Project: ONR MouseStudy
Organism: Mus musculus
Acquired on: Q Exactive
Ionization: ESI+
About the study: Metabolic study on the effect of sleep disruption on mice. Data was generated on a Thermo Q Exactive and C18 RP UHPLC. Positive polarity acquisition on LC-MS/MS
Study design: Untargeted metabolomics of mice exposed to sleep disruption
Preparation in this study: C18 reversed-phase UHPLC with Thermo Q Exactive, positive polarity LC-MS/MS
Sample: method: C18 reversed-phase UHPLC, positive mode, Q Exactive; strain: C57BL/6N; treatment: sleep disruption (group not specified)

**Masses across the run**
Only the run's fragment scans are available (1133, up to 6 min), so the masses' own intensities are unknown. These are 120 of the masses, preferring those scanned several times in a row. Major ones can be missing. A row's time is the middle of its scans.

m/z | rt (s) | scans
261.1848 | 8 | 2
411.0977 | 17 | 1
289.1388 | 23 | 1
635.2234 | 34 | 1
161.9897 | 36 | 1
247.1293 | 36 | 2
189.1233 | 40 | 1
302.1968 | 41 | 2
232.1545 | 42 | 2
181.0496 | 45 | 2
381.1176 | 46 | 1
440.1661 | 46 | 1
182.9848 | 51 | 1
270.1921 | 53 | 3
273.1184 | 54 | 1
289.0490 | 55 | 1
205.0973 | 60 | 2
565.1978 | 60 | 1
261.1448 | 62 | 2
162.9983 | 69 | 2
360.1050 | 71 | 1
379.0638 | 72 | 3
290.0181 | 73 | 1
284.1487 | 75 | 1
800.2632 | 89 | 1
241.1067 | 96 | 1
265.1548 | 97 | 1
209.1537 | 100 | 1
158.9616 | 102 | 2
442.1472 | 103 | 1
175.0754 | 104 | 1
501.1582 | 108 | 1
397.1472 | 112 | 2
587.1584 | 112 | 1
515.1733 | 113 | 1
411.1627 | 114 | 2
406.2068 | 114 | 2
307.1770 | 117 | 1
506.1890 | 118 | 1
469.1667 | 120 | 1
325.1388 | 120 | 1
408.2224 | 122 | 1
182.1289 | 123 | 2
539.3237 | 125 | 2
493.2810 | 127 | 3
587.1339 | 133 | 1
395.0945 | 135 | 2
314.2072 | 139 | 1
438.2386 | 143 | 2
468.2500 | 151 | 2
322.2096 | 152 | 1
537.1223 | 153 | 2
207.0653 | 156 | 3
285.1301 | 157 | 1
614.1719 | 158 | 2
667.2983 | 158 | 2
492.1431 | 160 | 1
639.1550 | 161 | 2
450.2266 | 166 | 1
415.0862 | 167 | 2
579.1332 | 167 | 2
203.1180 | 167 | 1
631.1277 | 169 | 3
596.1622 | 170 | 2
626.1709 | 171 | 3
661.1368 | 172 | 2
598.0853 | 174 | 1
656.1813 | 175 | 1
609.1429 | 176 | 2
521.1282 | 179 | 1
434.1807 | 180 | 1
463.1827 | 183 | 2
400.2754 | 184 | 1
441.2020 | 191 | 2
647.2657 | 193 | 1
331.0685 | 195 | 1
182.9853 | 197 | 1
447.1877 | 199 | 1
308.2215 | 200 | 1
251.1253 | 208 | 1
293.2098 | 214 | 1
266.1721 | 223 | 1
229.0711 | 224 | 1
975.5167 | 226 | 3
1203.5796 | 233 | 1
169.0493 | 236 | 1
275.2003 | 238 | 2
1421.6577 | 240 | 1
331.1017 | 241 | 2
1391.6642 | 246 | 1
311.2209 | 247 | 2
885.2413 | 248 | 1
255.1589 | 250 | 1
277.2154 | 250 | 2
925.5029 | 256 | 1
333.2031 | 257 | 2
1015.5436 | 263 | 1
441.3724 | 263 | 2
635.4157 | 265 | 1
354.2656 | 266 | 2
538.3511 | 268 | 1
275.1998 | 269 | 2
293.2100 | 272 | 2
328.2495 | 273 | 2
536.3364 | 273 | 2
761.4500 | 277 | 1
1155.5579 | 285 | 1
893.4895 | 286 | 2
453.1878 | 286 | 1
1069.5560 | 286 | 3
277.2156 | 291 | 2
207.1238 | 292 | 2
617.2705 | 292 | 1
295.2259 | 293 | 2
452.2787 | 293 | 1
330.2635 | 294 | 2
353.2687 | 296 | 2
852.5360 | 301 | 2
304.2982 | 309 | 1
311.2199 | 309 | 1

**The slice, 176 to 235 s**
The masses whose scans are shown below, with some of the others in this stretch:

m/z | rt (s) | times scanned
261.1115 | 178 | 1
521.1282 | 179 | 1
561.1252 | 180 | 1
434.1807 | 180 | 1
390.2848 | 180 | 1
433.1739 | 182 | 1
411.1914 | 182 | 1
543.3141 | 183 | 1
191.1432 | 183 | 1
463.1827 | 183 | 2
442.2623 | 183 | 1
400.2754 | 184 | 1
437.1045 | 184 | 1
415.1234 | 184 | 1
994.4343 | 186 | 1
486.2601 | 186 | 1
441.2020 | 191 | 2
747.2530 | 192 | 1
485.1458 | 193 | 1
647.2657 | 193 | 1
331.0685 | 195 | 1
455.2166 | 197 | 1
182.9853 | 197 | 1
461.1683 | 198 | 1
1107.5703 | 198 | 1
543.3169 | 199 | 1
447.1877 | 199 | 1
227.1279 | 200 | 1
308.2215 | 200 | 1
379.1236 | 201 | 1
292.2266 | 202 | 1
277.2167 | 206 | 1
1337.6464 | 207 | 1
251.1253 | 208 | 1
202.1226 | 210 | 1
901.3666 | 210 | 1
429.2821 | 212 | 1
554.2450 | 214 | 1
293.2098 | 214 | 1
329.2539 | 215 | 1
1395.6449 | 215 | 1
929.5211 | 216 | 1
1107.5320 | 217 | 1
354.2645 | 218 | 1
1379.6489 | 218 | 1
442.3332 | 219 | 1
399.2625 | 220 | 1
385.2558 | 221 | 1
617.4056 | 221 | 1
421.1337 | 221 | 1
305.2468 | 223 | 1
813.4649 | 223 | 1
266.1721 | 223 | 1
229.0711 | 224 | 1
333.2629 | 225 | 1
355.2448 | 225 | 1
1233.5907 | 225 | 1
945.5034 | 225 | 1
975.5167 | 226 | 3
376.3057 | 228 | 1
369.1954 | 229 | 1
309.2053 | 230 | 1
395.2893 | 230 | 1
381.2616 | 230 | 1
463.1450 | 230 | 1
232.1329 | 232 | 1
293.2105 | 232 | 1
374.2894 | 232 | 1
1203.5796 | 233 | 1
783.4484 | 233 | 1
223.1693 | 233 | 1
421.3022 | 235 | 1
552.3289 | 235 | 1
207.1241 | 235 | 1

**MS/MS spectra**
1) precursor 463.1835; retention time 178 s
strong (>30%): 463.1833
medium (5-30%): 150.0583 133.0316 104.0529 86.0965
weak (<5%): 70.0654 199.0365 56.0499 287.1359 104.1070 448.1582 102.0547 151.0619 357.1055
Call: Best ion formula, uncertain: C24H28N2NaO6+.

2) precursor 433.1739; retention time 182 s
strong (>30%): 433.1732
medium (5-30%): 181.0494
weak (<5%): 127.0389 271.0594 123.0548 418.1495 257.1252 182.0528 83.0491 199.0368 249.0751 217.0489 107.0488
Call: Tentatively COc1cc(C=CC(=O)NCCCCNC(=O)C=Cc2ccc(O)cc2)ccc1O (C23H26N2O5, [M+Na]+). (p = 0.66). Class: Cinnamic acids and derivatives. Another ion of the same compound would help confirm this.
Peak formulas, by exact mass:
433.1732: C23H26N2NaO5+ precursor
418.1495: C22H23N2NaO5+•
271.0594: C15H11O5+
257.1252: C13H18N2NaO2+
249.0751: C13H13O5+
217.0489: C12H9O4+
199.0368: C10H8NaO3+
181.0494: C9H9O4+
127.0389: C6H7O3+
123.0548: C6H7N2O+
83.0491: C5H7O+

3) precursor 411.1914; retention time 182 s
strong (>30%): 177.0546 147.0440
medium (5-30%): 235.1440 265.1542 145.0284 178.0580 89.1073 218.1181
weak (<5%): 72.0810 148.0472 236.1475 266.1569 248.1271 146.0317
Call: Appears at about the same time as scan 2, and the two masses fit one molecule, C23H26N2O5, as [M+Na]+ there and [M+H]+ here. [M+H]+ of C23H26N2O5, probably COc1cc(C=CC(=O)NCCCCNC(=O)C=Cc2ccc(O)cc2)ccc1O. (p = 0.72). Class: Cinnamic acids and derivatives.
Possible structures for C23H26N2O5 [M+H]+ (probability):
COc1cc(C=CC(=O)NCCCCNC(=O)C=Cc2ccc(O)cc2)ccc1O (0.72)
Coumaroyl feruloylputrescine, COc1cc(C=CC(=O)N(CCCCN)C(=O)C=Cc2ccc(O)cc2)ccc1O (0.04)
not listed (0.24)
Peak formulas, by exact mass:
265.1542: C14H21N2O3+
235.1440: C13H19N2O2+ from *NCCCCNC(=O)C=Cc1ccc(O)cc1
218.1181: C13H16NO2+ from *CCCCNC(=O)C=Cc1ccc(O)cc1
177.0546: C10H9O3+ feruloyl acylium
147.0440: C9H7O2+ coumaroyl acylium
145.0284: C9H5O2+
89.1073: C4H13N2+
72.0810: C4H10N+

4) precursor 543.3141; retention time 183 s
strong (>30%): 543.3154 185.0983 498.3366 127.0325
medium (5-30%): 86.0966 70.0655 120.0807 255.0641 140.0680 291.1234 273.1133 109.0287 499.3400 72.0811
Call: By mass alone: 120.0807 C8H10N+, 109.0287 C6H5O2+, 86.0966 C5H12N+, 72.0811 C4H10N+, 70.0655 C4H8N+. Commonly read as 120.0807 (phenylalanine immonium), 86.0966 (leucine or isoleucine immonium), 70.0655 (proline immonium), though other structures fit.

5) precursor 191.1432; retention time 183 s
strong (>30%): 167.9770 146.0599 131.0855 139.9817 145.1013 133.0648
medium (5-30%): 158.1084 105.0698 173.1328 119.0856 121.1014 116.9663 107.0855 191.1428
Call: Composition C13H19O+; not identified further. (p = 1.00).
Possible structures (probability):
4-[(E)-but-2-enylidene]-3,5,5-trimethylcyclohex-2-en-1-one, CC=CC=C1C(C)=CC(=O)CC1(C)C as [M+H]+ (0.08)
hydroxy-beta-ionone, CC(=O)C=CC1=C(C)CC(O)CC1(C)C as [M+H-H2O]+ (0.06)
not listed (0.86)
Peak formulas, by exact mass:
191.1428: C13H19O+ precursor
173.1328: C13H17+
158.1084: C12H14+•
145.1013: C11H13+
133.0648: C9H9O+
131.0855: C10H11+
121.1014: C9H13+
119.0856: C9H11+
107.0855: C8H11+
105.0698: C8H9+

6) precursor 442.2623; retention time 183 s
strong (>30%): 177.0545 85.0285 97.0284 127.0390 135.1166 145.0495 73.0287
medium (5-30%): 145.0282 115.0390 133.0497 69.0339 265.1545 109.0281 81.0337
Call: Likely formula C19H36O10 ([M+NH4]+, ion C19H40NO10+). (p = 0.88).
Peak formulas, by exact mass:
177.0545: C10H9O3+
145.0495: C6H9O4+
145.0282: C9H5O2+
135.1166: C10H15+
133.0497: C5H9O4+
127.0390: C6H7O3+
115.0390: C5H7O3+
109.0281: C6H5O2+
97.0284: C5H5O2+
85.0285: C4H5O2+
81.0337: C5H5O+
73.0287: C3H5O2+
69.0339: C4H5O+

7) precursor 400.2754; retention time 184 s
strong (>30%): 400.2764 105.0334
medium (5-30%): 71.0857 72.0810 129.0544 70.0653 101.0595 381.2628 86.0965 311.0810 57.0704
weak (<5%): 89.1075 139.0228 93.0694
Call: By mass alone: 93.0694 C7H9+, 89.1075 C4H13N2+, 86.0965 C5H12N+, 72.0810 C4H10N+, 71.0857 C5H11+, 70.0653 C4H8N+, 57.0704 C4H9+.

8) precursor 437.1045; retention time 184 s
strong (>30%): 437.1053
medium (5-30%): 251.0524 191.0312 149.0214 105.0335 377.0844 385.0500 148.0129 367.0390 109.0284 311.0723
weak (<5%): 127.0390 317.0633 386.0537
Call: Likely formula C18H22O11 ([M+Na]+, ion C18H22NaO11+). (p = 0.96).
Peak formulas, by exact mass:
437.1053: C18H22NaO11+ precursor
377.0844: C16H18NaO9+
317.0633: C14H14NaO7+
311.0723: C12H16NaO8+
251.0524: C10H12NaO6+
191.0312: C8H8NaO4+
149.0214: C6H6NaO3+
148.0129: C6H5NaO3+•
127.0390: C6H7O3+
109.0284: C6H5O2+
105.0335: C7H5O+

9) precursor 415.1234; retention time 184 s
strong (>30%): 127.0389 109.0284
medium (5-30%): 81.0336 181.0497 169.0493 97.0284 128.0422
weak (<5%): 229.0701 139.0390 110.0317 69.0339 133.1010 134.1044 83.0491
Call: Elutes with scan 8, and together they fit one molecule, C18H22O11, as [M+Na]+ there and [M+H]+ here. The ion is then C18H23O11+.
Peak formulas, by exact mass:
229.0701: C10H13O6+
181.0497: C9H9O4+
169.0493: C8H9O4+
139.0390: C7H7O3+
133.1010: C10H13+
127.0389: C6H7O3+
109.0284: C6H5O2+
97.0284: C5H5O2+
81.0336: C5H5O+
69.0339: C4H5O+

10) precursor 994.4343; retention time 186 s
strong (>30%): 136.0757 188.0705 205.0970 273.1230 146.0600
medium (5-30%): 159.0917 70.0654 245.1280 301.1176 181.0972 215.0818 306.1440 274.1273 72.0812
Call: By mass alone: 159.0917 C10H11N2+, 72.0812 C4H10N+, 70.0654 C4H8N+. Commonly read as 159.0917 (tryptophan immonium), 70.0654 (proline immonium), though other structures fit.

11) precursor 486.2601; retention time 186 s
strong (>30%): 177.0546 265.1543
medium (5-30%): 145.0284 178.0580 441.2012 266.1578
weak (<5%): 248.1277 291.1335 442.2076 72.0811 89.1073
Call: Tentative formulas, best first: C26H36N3O6+ 0.26.

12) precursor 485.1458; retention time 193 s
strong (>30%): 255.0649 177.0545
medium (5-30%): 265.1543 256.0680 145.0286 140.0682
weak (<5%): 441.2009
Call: Likely formula C25H24O10 ([M+H]+, ion C25H25O10+). (p = 0.82). Class: Isoflavonoids.
Possible structures for C25H24O10 [M+H]+ (probability):
CC=CC(=O)OCC1OC(Oc2ccc3c(=O)c(-c4ccc(O)cc4)coc3c2)C(O)C(O)C1O (in silico) (0.21)
not listed (0.79)
Peak formulas, by exact mass:
255.0649: C15H11O4+
177.0545: C10H9O3+
145.0286: C9H5O2+

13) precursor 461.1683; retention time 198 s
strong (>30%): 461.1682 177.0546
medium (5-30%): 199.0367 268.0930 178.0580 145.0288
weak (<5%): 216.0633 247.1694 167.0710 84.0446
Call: Likely formula C24H26N2O6 ([M+Na]+, ion C24H26N2NaO6+). (p = 0.78). Class: Cinnamic acids and derivatives.
Possible structures for C24H26N2O6 [M+Na]+ (probability):
COc1cc(C=CC(=O)NCC=CCNC(=O)C=Cc2ccc(O)c(OC)c2)ccc1O (in silico) (0.10)
COc1cc(C=CC(=O)NC2CCC2NC(=O)C=Cc2ccc(O)c(OC)c2)ccc1O (in silico) (0.05)
COc1ccc(C=CC(=O)NC2CC(NC(=O)C=Cc3ccc(OC)c(O)c3)C2)cc1O (0.04)
COc1cc(C=CC(=O)N2CCN(C(=O)C=Cc3ccc(O)c(OC)c3)CC2)ccc1O (0.03)
not listed (0.78)
Peak formulas, by exact mass:
461.1682: C24H26N2NaO6+ precursor
268.0930: C14H15NNaO3+
199.0367: C10H8NaO3+
177.0546: C10H9O3+
145.0288: C9H5O2+

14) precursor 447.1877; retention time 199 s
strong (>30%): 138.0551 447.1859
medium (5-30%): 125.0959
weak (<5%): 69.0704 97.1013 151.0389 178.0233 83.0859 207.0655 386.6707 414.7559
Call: Best ion formula, uncertain: C24H28N2NaO5+. Another ion of the same compound would help confirm this. (p = 0.64).
Peak formulas, by exact mass:
447.1859: C24H28N2NaO5+ precursor
138.0551: C7H8NO2+
125.0959: C8H13O+

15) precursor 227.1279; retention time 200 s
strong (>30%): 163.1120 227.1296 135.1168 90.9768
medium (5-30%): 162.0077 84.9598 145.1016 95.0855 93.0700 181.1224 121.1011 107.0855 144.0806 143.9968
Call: Mass differences fit CH2O2 to 181.1224, CH2O2 + H2O to 163.1120, C5H8O4 to 95.0855. By mass alone: 163.1120 C11H15O+, 144.0806 C10H10N+, 135.1168 C10H15+, 121.1011 C9H13+, 107.0855 C8H11+, 95.0855 C7H11+, 93.0700 C7H9+.

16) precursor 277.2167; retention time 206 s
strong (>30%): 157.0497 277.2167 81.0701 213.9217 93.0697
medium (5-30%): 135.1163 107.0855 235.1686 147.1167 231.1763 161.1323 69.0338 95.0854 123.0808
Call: Composition C18H29O2+; not identified further. (p = 0.92).
Peak formulas, by exact mass:
277.2167: C18H29O2+ precursor
235.1686: C15H23O2+
161.1323: C12H17+
147.1167: C11H15+
135.1163: C10H15+
123.0808: C8H11O+
107.0855: C8H11+
95.0854: C7H11+
93.0697: C7H9+
81.0701: C6H9+
69.0338: C4H5O+

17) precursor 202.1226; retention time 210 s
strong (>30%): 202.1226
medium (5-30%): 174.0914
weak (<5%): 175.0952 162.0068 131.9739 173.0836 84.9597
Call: Likely formula C13H15NO ([M+H]+, ion C13H16NO+). A better scan would help confirm this. (p = 0.84).
Possible structures for C13H15NO [M+H]+ (probability):
4-ethoxy-3,8-dimethylquinoline, CCOc1c(C)cnc2c(C)cccc12 (0.19)
6-ethoxy-2,4-dimethylquinoline, CCOc1ccc2nc(C)cc(C)c2c1 (0.10)
2-ethoxy-4,8-dimethylquinoline, CCOc1cc(C)c2cccc(C)c2n1 (0.03)
not listed (0.68)
Peak formulas, by exact mass:
202.1226: C13H16NO+ precursor
174.0914: C11H12NO+

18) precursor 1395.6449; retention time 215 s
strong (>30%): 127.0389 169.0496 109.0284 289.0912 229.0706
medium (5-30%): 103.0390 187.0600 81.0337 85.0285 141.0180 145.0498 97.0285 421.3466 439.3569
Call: By mass alone: 103.0390 C4H7O3+, 85.0285 C4H5O2+, 81.0337 C5H5O+.

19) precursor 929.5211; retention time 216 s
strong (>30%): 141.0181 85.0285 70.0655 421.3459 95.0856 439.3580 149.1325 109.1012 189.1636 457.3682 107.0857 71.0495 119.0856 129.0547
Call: By mass alone: 149.1325 C11H17+, 119.0856 C9H11+, 109.1012 C8H13+, 107.0857 C8H11+, 95.0856 C7H11+, 85.0285 C4H5O2+, 71.0495 C4H7O+, 70.0655 C4H8N+. Commonly read as 70.0655 (proline immonium), though other structures fit.

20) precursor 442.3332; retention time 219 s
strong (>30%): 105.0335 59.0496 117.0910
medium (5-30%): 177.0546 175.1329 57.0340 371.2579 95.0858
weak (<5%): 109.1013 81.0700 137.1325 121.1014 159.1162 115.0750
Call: Tentative formulas, best first: C28H44NO3+ 0.55. If right, neutral C28H43NO3, [M+H]+. Assuming C28H44NO3+: assigned ions: 371.2579 C24H35O3+, 177.0546 C10H9O3+, 175.1329 C9H19O3+, 117.0910 C6H13O2+, 105.0335 C7H5O+, 95.0858 C7H11+, 59.0496 C3H7O+, 57.0340 C3H5O+.

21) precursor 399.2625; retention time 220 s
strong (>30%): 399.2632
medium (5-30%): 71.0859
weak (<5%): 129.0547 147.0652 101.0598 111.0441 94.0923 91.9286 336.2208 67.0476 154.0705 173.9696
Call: Likely formula C22H36N2O3 ([M+Na]+, ion C22H36N2NaO3+). Another ion of the same compound would help confirm this. (p = 0.88).
Peak formulas, by exact mass:
399.2632: C22H36N2NaO3+ precursor
129.0547: C6H9O3+
111.0441: C6H7O2+
101.0598: C5H9O2+
71.0859: C5H11+

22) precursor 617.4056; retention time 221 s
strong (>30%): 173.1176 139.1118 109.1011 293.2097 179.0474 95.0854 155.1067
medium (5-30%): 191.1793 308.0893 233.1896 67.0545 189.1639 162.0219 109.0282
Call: Best ion formula, uncertain: C36H57O8+. (p = 0.53).
Peak formulas, by exact mass:
308.0893: C15H16O7+•
293.2097: C18H29O3+
233.1896: C16H25O+
191.1793: C14H23+
189.1639: C14H21+
173.1176: C9H17O3+
155.1067: C9H15O2+
139.1118: C9H15O+
109.1011: C8H13+
109.0282: C6H5O2+
95.0854: C7H11+
67.0545: C5H7+

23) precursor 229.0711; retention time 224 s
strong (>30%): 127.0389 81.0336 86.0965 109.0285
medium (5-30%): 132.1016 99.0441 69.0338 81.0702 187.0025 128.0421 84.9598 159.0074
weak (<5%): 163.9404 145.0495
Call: By mass alone: 81.0702 C6H9+, 69.0338 C4H5O+.

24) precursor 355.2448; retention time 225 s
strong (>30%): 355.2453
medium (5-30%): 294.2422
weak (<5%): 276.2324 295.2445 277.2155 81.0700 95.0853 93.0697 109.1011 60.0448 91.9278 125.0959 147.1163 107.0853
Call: By mass alone: 147.1163 C11H15+, 109.1011 C8H13+, 107.0853 C8H11+, 95.0853 C7H11+, 93.0697 C7H9+, 81.0700 C6H9+, 60.0448 C2H6NO+.

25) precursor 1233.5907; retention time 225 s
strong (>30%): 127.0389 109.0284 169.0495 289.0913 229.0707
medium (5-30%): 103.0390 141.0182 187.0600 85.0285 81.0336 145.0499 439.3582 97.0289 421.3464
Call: Best ion formula, uncertain: C59H93O27+. (p = 0.80).
Peak formulas, by exact mass:
439.3582: C30H47O2+
421.3464: C30H45O+
289.0913: C12H17O8+
229.0707: C10H13O6+
187.0600: C8H11O5+
169.0495: C8H9O4+
145.0499: C6H9O4+
141.0182: C6H5O4+
127.0389: C6H7O3+
109.0284: C6H5O2+
103.0390: C4H7O3+
97.0289: C5H5O2+
85.0285: C4H5O2+
81.0336: C5H5O+

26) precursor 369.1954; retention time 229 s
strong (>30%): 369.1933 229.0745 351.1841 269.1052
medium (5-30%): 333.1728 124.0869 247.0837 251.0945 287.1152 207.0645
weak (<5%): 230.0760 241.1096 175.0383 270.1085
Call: Tentative formulas, best first: C17H29N4O3S+ 0.15. Mass differences fit H2O to 351.1841.

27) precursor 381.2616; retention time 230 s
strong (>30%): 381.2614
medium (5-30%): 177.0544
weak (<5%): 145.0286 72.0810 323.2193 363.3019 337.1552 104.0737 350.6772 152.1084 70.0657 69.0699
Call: Best ion formula, uncertain: C20H38NaO5+. A better scan would help confirm this.

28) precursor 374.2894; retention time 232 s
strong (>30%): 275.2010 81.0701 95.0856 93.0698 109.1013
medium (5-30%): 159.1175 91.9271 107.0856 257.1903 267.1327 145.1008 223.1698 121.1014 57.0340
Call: Likely formula C20H36O5 ([M+NH4]+, ion C20H40NO5+). (p = 0.84).
Peak formulas, by exact mass:
275.2010: C18H27O2+
257.1903: C18H25O+
159.1175: C12H15+
145.1008: C11H13+
121.1014: C9H13+
109.1013: C8H13+
107.0856: C8H11+
95.0856: C7H11+
93.0698: C7H9+
81.0701: C6H9+
57.0340: C3H5O+

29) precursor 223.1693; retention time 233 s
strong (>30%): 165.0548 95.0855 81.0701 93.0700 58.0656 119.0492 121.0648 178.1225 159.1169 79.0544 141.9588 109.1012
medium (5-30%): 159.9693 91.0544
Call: Composition C14H23O2+; not identified further. (p = 0.99).
Possible structures for C14H22O2 [M+H]+ (probability):
14-methyl-1-oxacyclotetradeca-3,5-dien-2-one, CC1CCCCCCCC=CC=CC(=O)O1 (0.05)
13-ethyl-1-oxacyclotrideca-6,9-dien-2-one, CCC1CCC=CCC=CCCCC(=O)O1 (0.04)
not listed (0.91)
Peak formulas, by exact mass:
159.1169: C12H15+
121.0648: C8H9O+
119.0492: C8H7O+
109.1012: C8H13+
95.0855: C7H11+
93.0700: C7H9+
91.0544: C7H7+
81.0701: C6H9+
79.0544: C6H7+

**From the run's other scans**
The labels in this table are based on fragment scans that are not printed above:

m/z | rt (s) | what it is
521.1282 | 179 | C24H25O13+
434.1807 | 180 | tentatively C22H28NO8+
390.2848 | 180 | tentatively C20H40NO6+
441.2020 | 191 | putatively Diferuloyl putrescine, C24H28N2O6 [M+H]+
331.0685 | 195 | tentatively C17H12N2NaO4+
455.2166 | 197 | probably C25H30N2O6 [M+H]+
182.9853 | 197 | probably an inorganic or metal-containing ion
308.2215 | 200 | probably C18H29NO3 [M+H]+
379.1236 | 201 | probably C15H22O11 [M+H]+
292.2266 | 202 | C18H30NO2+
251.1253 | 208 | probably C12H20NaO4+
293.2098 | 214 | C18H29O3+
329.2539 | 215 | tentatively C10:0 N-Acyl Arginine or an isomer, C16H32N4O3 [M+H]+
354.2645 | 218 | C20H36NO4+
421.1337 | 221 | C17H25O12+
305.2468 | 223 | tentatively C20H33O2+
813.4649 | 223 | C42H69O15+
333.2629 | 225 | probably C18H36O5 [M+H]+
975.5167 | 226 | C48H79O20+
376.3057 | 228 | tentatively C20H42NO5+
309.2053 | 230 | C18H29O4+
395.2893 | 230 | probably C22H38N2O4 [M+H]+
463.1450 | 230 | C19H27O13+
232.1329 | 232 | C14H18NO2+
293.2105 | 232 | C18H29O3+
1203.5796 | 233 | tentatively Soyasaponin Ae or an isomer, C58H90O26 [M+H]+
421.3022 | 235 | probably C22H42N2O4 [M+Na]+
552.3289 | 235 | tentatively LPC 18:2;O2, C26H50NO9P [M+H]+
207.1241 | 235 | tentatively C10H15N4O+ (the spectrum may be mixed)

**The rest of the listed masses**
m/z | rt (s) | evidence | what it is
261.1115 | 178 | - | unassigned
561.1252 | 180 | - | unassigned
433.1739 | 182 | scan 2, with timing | probably [M+Na]+ of the molecule that gives 411.1914 (C23H26N2O5)
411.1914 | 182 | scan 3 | likely COc1cc(C=CC(=O)NCCCCNC(=O)C=Cc2ccc(O)cc2)ccc1O, C23H26N2O5 [M+H]+
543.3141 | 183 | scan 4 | unassigned
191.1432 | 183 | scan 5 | C13H19O+
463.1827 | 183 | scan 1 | tentatively C24H28N2NaO6+
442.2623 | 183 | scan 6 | probably C19H36O10 [M+NH4]+
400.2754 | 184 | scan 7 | unassigned
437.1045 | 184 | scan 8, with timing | probably [M+Na]+ of the molecule that gives 415.1234 (C18H22O11)
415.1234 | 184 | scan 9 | probably C18H22O11 [M+H]+
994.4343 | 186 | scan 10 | unassigned
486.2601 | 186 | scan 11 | unassigned
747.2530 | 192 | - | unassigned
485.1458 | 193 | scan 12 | probably C25H24O10 [M+H]+
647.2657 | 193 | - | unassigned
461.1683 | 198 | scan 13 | probably C24H26N2O6 [M+Na]+
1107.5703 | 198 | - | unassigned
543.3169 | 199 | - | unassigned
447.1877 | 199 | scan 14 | tentatively C24H28N2NaO5+
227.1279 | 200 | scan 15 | unassigned
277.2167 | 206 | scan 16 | C18H29O2+
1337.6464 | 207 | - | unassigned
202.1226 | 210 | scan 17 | probably C13H15NO [M+H]+
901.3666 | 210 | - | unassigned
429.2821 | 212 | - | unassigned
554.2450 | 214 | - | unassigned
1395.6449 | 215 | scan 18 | unassigned
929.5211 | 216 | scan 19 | unassigned
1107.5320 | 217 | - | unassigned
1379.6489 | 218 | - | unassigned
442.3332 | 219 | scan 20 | unassigned
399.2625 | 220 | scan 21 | probably C22H36N2O3 [M+Na]+
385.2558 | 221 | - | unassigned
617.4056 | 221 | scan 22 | tentatively C36H57O8+
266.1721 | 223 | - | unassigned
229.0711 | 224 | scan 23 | unassigned
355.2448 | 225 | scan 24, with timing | probably [M+Na]+ of the molecule that gives 333.2629 (C18H36O5)
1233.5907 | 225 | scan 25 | tentatively C59H93O27+
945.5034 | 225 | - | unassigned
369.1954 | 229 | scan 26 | unassigned
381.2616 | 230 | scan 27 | tentatively C20H38NaO5+
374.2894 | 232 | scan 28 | probably C20H36O5 [M+NH4]+
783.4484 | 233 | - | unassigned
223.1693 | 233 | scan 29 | C14H23O2+

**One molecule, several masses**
- At 182 s, 2 masses probably come from one molecule, likely COc1cc(C=CC(=O)NCCCCNC(=O)C=Cc2ccc(O)cc2)ccc1O (C23H26N2O5): 411.1914 [M+H]+ and 433.1739 [M+Na]+.
- At 184 s, 2 masses probably come from one molecule, C18H22O11: 415.1234 [M+H]+ and 437.1045 [M+Na]+.
- At 225 s, 2 masses probably come from one molecule, C18H36O5: 333.2629 [M+H]+ and 355.2448 [M+Na]+.